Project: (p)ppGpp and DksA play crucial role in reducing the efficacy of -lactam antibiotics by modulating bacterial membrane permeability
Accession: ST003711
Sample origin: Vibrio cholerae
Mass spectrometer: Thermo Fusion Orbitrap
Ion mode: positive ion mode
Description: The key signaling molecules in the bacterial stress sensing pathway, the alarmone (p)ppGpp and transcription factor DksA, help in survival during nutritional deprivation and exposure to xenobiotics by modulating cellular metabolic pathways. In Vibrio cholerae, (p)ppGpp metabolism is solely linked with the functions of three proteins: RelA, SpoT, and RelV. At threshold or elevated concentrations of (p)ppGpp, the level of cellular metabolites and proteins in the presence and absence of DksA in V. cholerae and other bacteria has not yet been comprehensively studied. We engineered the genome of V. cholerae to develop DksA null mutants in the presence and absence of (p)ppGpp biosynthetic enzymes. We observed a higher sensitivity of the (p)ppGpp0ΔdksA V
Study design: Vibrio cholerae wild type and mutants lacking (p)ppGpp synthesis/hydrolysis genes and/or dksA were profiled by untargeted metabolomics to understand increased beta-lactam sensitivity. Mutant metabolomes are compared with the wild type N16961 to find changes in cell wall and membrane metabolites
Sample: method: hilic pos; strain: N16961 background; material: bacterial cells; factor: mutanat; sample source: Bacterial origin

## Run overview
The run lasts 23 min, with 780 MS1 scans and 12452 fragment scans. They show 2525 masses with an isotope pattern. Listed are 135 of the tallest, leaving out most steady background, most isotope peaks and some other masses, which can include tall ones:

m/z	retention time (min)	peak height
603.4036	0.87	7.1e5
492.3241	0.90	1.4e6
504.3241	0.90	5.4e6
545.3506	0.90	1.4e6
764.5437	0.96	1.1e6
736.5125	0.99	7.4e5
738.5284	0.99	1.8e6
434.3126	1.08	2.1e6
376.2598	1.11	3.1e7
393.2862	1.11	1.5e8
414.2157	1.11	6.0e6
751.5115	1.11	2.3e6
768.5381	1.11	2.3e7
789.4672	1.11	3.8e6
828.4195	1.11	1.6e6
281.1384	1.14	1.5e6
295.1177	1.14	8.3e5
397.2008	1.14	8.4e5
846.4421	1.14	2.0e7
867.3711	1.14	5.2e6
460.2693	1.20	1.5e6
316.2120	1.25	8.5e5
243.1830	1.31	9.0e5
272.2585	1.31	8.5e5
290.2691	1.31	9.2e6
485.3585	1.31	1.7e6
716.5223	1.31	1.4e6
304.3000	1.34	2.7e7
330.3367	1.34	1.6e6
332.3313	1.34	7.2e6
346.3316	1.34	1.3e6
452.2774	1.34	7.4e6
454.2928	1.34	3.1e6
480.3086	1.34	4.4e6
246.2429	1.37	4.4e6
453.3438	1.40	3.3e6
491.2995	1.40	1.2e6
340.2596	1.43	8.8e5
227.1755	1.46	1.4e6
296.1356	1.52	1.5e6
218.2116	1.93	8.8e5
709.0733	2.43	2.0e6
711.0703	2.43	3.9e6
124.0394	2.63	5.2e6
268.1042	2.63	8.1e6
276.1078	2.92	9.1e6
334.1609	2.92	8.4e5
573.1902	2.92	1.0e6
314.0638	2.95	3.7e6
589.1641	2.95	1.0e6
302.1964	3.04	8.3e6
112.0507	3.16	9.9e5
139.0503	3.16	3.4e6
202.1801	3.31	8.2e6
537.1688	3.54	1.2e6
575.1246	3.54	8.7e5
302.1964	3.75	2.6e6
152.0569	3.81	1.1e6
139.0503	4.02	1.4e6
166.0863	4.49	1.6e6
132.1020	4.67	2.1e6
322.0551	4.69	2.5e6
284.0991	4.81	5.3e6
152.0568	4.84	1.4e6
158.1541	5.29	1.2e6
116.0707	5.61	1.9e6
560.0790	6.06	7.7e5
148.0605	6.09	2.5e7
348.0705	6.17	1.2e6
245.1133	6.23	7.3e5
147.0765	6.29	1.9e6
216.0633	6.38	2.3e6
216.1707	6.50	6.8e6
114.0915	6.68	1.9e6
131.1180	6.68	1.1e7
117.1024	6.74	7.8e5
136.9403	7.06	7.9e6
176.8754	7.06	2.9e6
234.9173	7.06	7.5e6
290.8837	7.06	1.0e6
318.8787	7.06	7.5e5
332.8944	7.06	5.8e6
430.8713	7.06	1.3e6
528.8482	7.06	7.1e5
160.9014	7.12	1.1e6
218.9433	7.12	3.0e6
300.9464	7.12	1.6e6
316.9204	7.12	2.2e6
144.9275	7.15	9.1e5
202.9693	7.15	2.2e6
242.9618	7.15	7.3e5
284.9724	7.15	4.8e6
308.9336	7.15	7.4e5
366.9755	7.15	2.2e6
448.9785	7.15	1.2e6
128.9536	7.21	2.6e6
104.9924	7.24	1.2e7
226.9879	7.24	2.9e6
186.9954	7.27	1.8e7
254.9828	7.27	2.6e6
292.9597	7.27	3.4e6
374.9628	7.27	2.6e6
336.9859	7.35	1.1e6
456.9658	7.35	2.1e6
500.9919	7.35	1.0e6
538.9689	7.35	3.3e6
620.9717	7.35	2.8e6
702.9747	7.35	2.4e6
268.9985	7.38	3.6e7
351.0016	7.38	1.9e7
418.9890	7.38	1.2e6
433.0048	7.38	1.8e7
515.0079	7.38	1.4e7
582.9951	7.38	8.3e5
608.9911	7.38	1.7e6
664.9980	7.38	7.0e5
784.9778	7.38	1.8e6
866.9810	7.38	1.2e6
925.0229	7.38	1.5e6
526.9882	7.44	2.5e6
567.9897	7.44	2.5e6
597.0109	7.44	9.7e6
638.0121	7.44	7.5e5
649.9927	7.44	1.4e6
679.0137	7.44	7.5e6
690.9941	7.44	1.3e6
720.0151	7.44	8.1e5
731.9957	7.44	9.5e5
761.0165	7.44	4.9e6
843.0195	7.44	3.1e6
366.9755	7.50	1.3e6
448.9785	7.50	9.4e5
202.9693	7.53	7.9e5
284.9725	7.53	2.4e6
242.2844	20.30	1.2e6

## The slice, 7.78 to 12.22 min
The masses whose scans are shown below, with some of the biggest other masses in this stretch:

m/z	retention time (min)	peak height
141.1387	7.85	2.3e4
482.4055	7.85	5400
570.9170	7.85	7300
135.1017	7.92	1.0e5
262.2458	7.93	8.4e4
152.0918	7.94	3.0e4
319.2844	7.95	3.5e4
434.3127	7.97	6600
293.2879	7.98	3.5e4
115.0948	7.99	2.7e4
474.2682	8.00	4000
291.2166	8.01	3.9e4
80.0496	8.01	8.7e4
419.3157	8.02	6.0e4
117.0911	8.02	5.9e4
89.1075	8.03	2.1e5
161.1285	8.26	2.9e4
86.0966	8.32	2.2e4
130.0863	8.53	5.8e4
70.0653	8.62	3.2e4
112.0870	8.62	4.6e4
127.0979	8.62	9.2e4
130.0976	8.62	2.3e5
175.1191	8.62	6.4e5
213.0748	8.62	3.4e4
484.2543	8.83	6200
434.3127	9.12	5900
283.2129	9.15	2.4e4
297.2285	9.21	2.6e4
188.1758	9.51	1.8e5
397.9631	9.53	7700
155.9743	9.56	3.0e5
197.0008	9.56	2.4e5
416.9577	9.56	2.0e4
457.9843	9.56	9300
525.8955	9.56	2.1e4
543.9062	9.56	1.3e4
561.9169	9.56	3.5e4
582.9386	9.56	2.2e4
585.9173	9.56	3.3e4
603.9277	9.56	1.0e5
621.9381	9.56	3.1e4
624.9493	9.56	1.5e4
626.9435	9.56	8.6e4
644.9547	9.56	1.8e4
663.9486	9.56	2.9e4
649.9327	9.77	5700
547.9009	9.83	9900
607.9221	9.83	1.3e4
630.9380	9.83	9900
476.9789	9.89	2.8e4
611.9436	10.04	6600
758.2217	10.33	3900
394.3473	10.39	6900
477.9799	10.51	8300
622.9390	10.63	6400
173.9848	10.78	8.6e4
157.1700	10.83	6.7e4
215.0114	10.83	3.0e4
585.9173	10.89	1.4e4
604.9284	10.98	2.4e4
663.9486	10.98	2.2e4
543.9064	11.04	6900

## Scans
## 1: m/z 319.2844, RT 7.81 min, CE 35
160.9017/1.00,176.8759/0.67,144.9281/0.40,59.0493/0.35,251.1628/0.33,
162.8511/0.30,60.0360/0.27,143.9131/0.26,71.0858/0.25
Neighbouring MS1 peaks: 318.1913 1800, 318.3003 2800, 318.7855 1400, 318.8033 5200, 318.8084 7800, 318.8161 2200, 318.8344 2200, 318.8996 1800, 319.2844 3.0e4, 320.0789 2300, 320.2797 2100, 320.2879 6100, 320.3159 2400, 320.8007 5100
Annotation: Tentative composition C18H39O4+. This ion alone may not settle the call. Much of the strong signal is not assigned to this ion.

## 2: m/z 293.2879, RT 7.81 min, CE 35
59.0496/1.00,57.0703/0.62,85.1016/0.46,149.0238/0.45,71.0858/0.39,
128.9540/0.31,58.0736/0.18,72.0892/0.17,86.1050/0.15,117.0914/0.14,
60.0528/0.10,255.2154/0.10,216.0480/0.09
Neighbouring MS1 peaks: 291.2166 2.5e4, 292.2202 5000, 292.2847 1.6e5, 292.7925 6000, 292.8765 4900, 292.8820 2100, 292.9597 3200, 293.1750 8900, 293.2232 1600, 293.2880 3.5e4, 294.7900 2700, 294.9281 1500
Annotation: Ion C16H38NO3+, likely [M+NH4]+ of C16H34O3; structure open. The selected precursor is its M+1 isotope peak.

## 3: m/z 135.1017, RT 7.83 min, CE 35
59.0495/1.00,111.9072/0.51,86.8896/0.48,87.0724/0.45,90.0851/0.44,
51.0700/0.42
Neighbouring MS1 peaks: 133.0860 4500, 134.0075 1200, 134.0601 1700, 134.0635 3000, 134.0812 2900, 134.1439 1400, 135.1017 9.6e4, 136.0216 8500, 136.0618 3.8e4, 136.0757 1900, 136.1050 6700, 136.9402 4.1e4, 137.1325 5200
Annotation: Ion C6H15O3+, likely [M+H]+ of C6H14O3; structure open. Much of the strong signal is not assigned to this ion.

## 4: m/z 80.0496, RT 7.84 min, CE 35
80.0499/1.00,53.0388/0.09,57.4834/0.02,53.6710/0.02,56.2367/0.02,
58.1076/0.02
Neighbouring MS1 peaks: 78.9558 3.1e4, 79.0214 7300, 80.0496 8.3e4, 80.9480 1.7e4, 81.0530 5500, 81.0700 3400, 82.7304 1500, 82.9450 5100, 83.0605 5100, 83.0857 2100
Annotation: Ion formula C5H6N+; adduct and structure open. A better scan would help confirm this.
Annotated peaks: 80.0499 C5H6N+ precursor; 53.0388 C4H5+

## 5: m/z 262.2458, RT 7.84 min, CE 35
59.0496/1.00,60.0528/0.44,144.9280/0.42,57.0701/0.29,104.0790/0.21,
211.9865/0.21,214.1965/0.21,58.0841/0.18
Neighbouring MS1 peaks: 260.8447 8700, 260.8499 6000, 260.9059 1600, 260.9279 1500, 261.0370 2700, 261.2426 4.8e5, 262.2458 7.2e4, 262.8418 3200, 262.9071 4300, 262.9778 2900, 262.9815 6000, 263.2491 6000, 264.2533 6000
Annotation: Ion formula C15H33O3+; adduct and structure open. The selected precursor is its M+1 isotope peak.

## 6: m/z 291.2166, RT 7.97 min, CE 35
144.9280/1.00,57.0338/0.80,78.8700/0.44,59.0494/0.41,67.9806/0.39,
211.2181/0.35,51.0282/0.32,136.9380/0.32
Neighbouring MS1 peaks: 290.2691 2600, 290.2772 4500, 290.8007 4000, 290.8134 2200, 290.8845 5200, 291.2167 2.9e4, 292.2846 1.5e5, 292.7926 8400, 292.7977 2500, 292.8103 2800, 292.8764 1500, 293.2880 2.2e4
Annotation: Tentative composition C15H31O5+. A better scan would help confirm this. Much of the strong signal is not assigned to this ion.

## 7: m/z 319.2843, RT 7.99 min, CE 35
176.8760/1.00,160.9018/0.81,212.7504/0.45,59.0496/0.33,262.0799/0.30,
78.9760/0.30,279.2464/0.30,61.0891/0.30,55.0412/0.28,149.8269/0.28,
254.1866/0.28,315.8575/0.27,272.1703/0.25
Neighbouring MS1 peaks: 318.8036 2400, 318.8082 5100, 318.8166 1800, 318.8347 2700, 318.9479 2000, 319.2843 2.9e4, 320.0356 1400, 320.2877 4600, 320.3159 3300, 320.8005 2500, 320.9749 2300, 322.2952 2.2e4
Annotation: Tentative composition C18H39O4+. This ion alone may not settle the call. Much of the strong signal is not assigned to this ion.

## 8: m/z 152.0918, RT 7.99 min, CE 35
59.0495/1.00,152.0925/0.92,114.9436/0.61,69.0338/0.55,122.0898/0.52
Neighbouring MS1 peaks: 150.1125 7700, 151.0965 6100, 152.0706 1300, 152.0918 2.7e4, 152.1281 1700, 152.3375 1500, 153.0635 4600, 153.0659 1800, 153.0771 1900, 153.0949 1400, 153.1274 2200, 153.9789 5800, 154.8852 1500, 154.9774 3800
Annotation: Ion formula C5H14NO4+; adduct and structure open.
Annotated peaks: 152.0925 C5H14NO4+ precursor; 69.0338 C4H5O+; 59.0495 C3H7O+

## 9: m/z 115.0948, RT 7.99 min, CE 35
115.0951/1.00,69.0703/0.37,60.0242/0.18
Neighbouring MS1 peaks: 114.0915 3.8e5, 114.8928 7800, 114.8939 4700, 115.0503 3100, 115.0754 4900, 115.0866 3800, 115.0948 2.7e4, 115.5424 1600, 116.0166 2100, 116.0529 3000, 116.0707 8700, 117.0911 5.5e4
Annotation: Ion formula C6H12NO+; adduct and structure open. The selected precursor is its M+1 isotope peak.

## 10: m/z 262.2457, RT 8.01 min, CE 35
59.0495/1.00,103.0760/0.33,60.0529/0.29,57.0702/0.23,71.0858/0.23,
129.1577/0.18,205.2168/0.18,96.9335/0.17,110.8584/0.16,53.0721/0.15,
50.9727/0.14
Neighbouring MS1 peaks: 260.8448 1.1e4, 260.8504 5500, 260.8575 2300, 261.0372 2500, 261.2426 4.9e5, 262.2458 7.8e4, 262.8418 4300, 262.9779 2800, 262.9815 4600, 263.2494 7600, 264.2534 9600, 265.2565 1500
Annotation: Ion C15H33O3+, likely [M+H]+ of C15H32O3; structure open. Class: Organooxygen compounds. The selected precursor is its M+1 isotope peak.

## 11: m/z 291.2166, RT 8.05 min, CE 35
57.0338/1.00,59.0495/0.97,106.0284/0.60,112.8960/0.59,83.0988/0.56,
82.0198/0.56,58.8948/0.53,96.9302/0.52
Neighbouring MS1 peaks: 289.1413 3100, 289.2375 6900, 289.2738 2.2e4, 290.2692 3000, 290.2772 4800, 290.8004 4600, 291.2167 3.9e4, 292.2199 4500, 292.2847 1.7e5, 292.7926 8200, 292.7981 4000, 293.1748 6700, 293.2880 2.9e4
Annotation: Tentative composition C15H31O5+. Much of the strong signal is not assigned to this ion.

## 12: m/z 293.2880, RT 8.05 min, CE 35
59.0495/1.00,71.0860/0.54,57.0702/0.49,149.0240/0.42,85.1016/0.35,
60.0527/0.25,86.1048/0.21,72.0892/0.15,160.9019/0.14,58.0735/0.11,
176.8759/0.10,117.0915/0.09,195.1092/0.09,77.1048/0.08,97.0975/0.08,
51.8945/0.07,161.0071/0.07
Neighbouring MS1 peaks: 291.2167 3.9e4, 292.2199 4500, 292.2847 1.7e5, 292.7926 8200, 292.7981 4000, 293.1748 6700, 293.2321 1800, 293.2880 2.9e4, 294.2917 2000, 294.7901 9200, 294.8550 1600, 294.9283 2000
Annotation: Ion C16H38NO3+, likely [M+NH4]+ of C16H34O3; structure open. The selected precursor is its M+1 isotope peak.

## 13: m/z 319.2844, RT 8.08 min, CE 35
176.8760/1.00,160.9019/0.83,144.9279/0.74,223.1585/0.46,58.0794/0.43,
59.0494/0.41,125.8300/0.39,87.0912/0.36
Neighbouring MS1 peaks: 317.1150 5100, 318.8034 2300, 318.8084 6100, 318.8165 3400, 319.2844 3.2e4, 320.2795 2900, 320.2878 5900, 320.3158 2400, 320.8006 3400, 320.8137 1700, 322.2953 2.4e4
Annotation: Tentative composition C18H39O4+. This ion alone may not settle the call. Much of the strong signal is not assigned to this ion.

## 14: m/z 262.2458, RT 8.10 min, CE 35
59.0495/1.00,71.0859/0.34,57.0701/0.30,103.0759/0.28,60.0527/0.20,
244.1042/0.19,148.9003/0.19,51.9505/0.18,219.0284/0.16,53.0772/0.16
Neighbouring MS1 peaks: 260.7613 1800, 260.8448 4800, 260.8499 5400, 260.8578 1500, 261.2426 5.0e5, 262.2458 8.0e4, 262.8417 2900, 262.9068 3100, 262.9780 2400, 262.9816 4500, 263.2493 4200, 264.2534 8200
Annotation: Ion C15H33O3+, likely [M+H]+ of C15H32O3; structure open. Class: Organooxygen compounds. The selected precursor is its M+1 isotope peak.

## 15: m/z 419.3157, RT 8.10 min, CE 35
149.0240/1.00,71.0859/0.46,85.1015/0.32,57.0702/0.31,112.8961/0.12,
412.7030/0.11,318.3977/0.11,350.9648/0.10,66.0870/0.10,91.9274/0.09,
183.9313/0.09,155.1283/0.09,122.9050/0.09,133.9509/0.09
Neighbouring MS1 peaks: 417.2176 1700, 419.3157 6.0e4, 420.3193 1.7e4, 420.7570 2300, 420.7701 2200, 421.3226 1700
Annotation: Ion C26H43O4+, likely [M+H]+ of C26H42O4; structure open. Class: Benzene and substituted derivatives. A better scan would help confirm this.
Annotated peaks: 149.0240 C8H5O3+; 85.1015 C6H13+; 71.0859 C5H11+; 57.0702 C4H9+

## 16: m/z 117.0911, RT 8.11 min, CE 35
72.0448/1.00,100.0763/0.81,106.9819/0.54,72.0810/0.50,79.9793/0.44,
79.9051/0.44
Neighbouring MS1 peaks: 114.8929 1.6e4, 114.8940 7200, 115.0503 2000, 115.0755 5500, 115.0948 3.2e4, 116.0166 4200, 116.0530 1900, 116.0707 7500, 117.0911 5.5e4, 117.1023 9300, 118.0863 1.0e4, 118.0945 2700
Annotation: Tentative composition C6H13O2+. May be an in-source fragment. Much of the strong signal is not assigned to this ion.

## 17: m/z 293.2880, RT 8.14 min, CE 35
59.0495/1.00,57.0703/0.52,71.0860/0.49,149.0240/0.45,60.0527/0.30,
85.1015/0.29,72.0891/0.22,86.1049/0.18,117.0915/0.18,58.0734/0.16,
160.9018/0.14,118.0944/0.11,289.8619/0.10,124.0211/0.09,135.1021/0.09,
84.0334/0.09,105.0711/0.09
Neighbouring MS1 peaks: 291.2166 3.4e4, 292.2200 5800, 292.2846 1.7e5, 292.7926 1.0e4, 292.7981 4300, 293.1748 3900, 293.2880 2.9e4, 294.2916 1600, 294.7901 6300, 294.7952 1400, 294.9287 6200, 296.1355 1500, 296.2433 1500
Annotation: Ion C16H38NO3+, likely [M+NH4]+ of C16H34O3; structure open. The selected precursor is its M+1 isotope peak.

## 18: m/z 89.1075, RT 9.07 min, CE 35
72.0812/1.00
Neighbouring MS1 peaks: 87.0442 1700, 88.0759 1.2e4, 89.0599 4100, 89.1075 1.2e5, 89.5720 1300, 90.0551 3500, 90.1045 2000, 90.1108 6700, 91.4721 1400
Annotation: Ion C4H13N2+, likely [M+H]+ of C4H12N2; structure open. Class: Organonitrogen compounds. A better scan would help confirm this.
Chance of each structure for C4H12N2 [M+H]+: Putrescine, NCCCCN: 0.33; 1,1-Dimethylethylenediamine, CN(C)CCN: 0.04; N-Ethylethylenediamine, CCNCCN: 0.04; none of these: 0.59
Annotated peaks: 72.0812 C4H10N+

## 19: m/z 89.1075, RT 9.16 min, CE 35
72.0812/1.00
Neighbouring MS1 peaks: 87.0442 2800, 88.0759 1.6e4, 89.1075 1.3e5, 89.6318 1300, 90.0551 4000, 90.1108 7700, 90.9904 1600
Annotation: Ion C4H13N2+, likely [M+H]+ of C4H12N2; structure open. Class: Organonitrogen compounds.
Chance of each structure for C4H12N2 [M+H]+: Putrescine, NCCCCN: 0.37; 1,1-Dimethylethylenediamine, CN(C)CCN: 0.05; N-Ethylethylenediamine, CCNCCN: 0.04; none of these: 0.54
Annotated peaks: 72.0812 C4H10N+

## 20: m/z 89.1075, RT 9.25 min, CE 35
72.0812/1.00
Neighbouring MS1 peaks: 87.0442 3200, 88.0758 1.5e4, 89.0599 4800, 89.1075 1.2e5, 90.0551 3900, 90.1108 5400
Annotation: Ion C4H13N2+, likely [M+H]+ of C4H12N2; structure open. Class: Organonitrogen compounds. A better scan would help confirm this.
Chance of each structure for C4H12N2 [M+H]+: Putrescine, NCCCCN: 0.33; 1,1-Dimethylethylenediamine, CN(C)CCN: 0.04; N-Ethylethylenediamine, CCNCCN: 0.03; none of these: 0.60
Annotated peaks: 72.0812 C4H10N+

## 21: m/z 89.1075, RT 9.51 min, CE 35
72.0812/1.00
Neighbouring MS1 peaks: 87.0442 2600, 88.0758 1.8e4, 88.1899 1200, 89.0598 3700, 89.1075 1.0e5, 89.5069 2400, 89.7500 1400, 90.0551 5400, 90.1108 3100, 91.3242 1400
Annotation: Likely Putrescine, NCCCCN (C4H12N2, [M+H]+). Class: Organonitrogen compounds. A better scan would help confirm this.
Chance of each structure for C4H12N2 [M+H]+: Putrescine, NCCCCN: 0.89; none of these: 0.11
Annotated peaks: 72.0812 C4H10N+

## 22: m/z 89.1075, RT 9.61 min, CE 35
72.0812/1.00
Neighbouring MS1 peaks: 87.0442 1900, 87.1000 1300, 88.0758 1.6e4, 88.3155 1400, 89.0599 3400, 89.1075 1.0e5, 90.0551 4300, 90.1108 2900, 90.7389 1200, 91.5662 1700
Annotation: Ion C4H13N2+, likely [M+H]+ of C4H12N2; structure open. Class: Organonitrogen compounds.
Annotated peaks: 72.0812 C4H10N+

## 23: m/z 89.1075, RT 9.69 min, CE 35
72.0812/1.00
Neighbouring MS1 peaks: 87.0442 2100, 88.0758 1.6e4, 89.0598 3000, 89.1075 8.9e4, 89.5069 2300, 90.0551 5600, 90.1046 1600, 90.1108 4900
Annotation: Ion C4H13N2+, likely [M+H]+ of C4H12N2; structure open. Class: Organonitrogen compounds. A better scan would help confirm this.
Chance of each structure for C4H12N2 [M+H]+: Putrescine, NCCCCN: 0.33; 1,1-Dimethylethylenediamine, CN(C)CCN: 0.05; N-Ethylethylenediamine, CCNCCN: 0.04; none of these: 0.58
Annotated peaks: 72.0812 C4H10N+

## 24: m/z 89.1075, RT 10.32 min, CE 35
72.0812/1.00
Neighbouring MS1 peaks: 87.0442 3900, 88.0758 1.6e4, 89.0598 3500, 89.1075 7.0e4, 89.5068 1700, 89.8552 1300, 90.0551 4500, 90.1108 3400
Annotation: Ion C4H13N2+, likely [M+H]+ of C4H12N2; structure open. Class: Organonitrogen compounds. A better scan would help confirm this.
Chance of each structure for C4H12N2 [M+H]+: Putrescine, NCCCCN: 0.33; 1,1-Dimethylethylenediamine, CN(C)CCN: 0.04; N-Ethylethylenediamine, CCNCCN: 0.04; none of these: 0.59
Annotated peaks: 72.0812 C4H10N+

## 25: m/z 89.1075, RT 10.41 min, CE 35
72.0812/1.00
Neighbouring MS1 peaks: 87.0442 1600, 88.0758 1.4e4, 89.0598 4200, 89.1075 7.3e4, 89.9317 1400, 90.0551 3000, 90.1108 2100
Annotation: Ion formula C4H13N2+; adduct and structure open. Class: Organonitrogen compounds.
Chance of each structure for C4H12N2 [M+H]+: Putrescine, NCCCCN: 0.07; 1,1-Dimethylethylenediamine, CN(C)CCN: 0.05; N-Ethylethylenediamine, CCNCCN: 0.04; none of these: 0.84
Annotated peaks: 72.0812 C4H10N+

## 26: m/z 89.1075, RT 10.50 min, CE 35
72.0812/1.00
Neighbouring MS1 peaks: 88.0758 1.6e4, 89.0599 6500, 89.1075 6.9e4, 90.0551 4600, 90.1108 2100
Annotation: Ion C4H13N2+, likely [M+H]+ of C4H12N2; structure open. Class: Organonitrogen compounds. A better scan would help confirm this.
Annotated peaks: 72.0812 C4H10N+

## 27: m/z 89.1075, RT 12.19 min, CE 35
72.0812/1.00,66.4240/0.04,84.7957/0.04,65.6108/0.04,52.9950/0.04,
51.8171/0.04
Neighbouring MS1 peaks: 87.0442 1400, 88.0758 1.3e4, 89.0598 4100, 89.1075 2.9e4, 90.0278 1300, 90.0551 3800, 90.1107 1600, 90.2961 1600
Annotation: Ion C4H13N2+, likely [M+H]+ of C4H12N2; structure open. Class: Organonitrogen compounds. A better scan would help confirm this.
Annotated peaks: 72.0812 C4H10N+

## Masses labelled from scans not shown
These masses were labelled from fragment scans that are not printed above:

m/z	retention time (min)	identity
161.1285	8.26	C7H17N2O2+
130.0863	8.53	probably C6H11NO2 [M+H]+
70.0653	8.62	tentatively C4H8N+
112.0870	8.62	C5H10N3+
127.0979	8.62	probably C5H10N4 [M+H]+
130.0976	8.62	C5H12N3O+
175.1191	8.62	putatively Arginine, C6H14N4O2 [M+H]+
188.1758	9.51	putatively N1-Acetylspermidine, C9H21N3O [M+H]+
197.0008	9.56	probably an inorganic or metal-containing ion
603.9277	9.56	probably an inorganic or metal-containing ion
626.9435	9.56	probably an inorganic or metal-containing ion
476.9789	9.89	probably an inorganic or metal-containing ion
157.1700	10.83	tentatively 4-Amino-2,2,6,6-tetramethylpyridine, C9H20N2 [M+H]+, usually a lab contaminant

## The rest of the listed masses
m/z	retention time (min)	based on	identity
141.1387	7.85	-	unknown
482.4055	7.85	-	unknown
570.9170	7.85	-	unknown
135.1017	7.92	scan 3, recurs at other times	probably C6H14O3 [M+H]+ (the spectrum may be mixed) (perhaps background, or a peak's tail)
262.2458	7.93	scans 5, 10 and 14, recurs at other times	perhaps an isotope peak of C15H33O3+ (perhaps background, or a peak's tail)
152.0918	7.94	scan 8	C5H14NO4+
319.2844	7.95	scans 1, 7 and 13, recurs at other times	tentatively C18H39O4+ (the spectrum may be mixed) (perhaps background, or a peak's tail)
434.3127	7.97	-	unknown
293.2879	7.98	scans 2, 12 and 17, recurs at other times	perhaps an isotope peak of C16H38NO3+ (perhaps background, or a peak's tail)
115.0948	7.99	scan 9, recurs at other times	perhaps an isotope peak of C6H12NO+ (perhaps background, or a peak's tail)
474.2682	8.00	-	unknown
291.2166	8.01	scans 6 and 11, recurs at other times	tentatively C15H31O5+ (the spectrum may be mixed) (perhaps background, or a peak's tail)
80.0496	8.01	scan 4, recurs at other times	probably C5H6N+ (perhaps background, or a peak's tail)
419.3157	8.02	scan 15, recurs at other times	probably C26H42O4 [M+H]+ (perhaps background, or a peak's tail)
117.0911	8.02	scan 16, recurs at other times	tentatively C6H13O2+ (the spectrum may be mixed) (perhaps background, or a peak's tail)
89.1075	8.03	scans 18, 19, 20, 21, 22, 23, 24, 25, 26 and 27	likely Putrescine, C4H12N2 [M+H]+
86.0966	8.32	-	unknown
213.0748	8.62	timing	probably [M+K]+ of the molecule that gives 175.1191 (putatively Arginine)
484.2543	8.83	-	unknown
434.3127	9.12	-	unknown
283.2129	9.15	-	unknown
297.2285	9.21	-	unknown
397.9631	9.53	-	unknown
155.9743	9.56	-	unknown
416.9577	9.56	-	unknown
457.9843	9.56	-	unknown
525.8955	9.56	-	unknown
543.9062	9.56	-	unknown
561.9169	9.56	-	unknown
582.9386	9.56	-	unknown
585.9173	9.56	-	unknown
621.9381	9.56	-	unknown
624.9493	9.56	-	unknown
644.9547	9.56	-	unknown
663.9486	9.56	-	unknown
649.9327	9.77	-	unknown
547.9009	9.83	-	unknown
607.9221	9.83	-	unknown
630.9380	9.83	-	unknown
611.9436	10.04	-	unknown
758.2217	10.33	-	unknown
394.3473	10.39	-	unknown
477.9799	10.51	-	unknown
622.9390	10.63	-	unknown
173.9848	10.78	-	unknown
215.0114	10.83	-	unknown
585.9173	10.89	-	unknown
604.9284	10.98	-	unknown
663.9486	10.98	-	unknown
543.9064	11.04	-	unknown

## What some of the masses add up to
- At 8.62 min, 2 masses probably come from one molecule, putatively Arginine (C6H14N4O2): 175.1191 [M+H]+ and 213.0748 [M+K]+.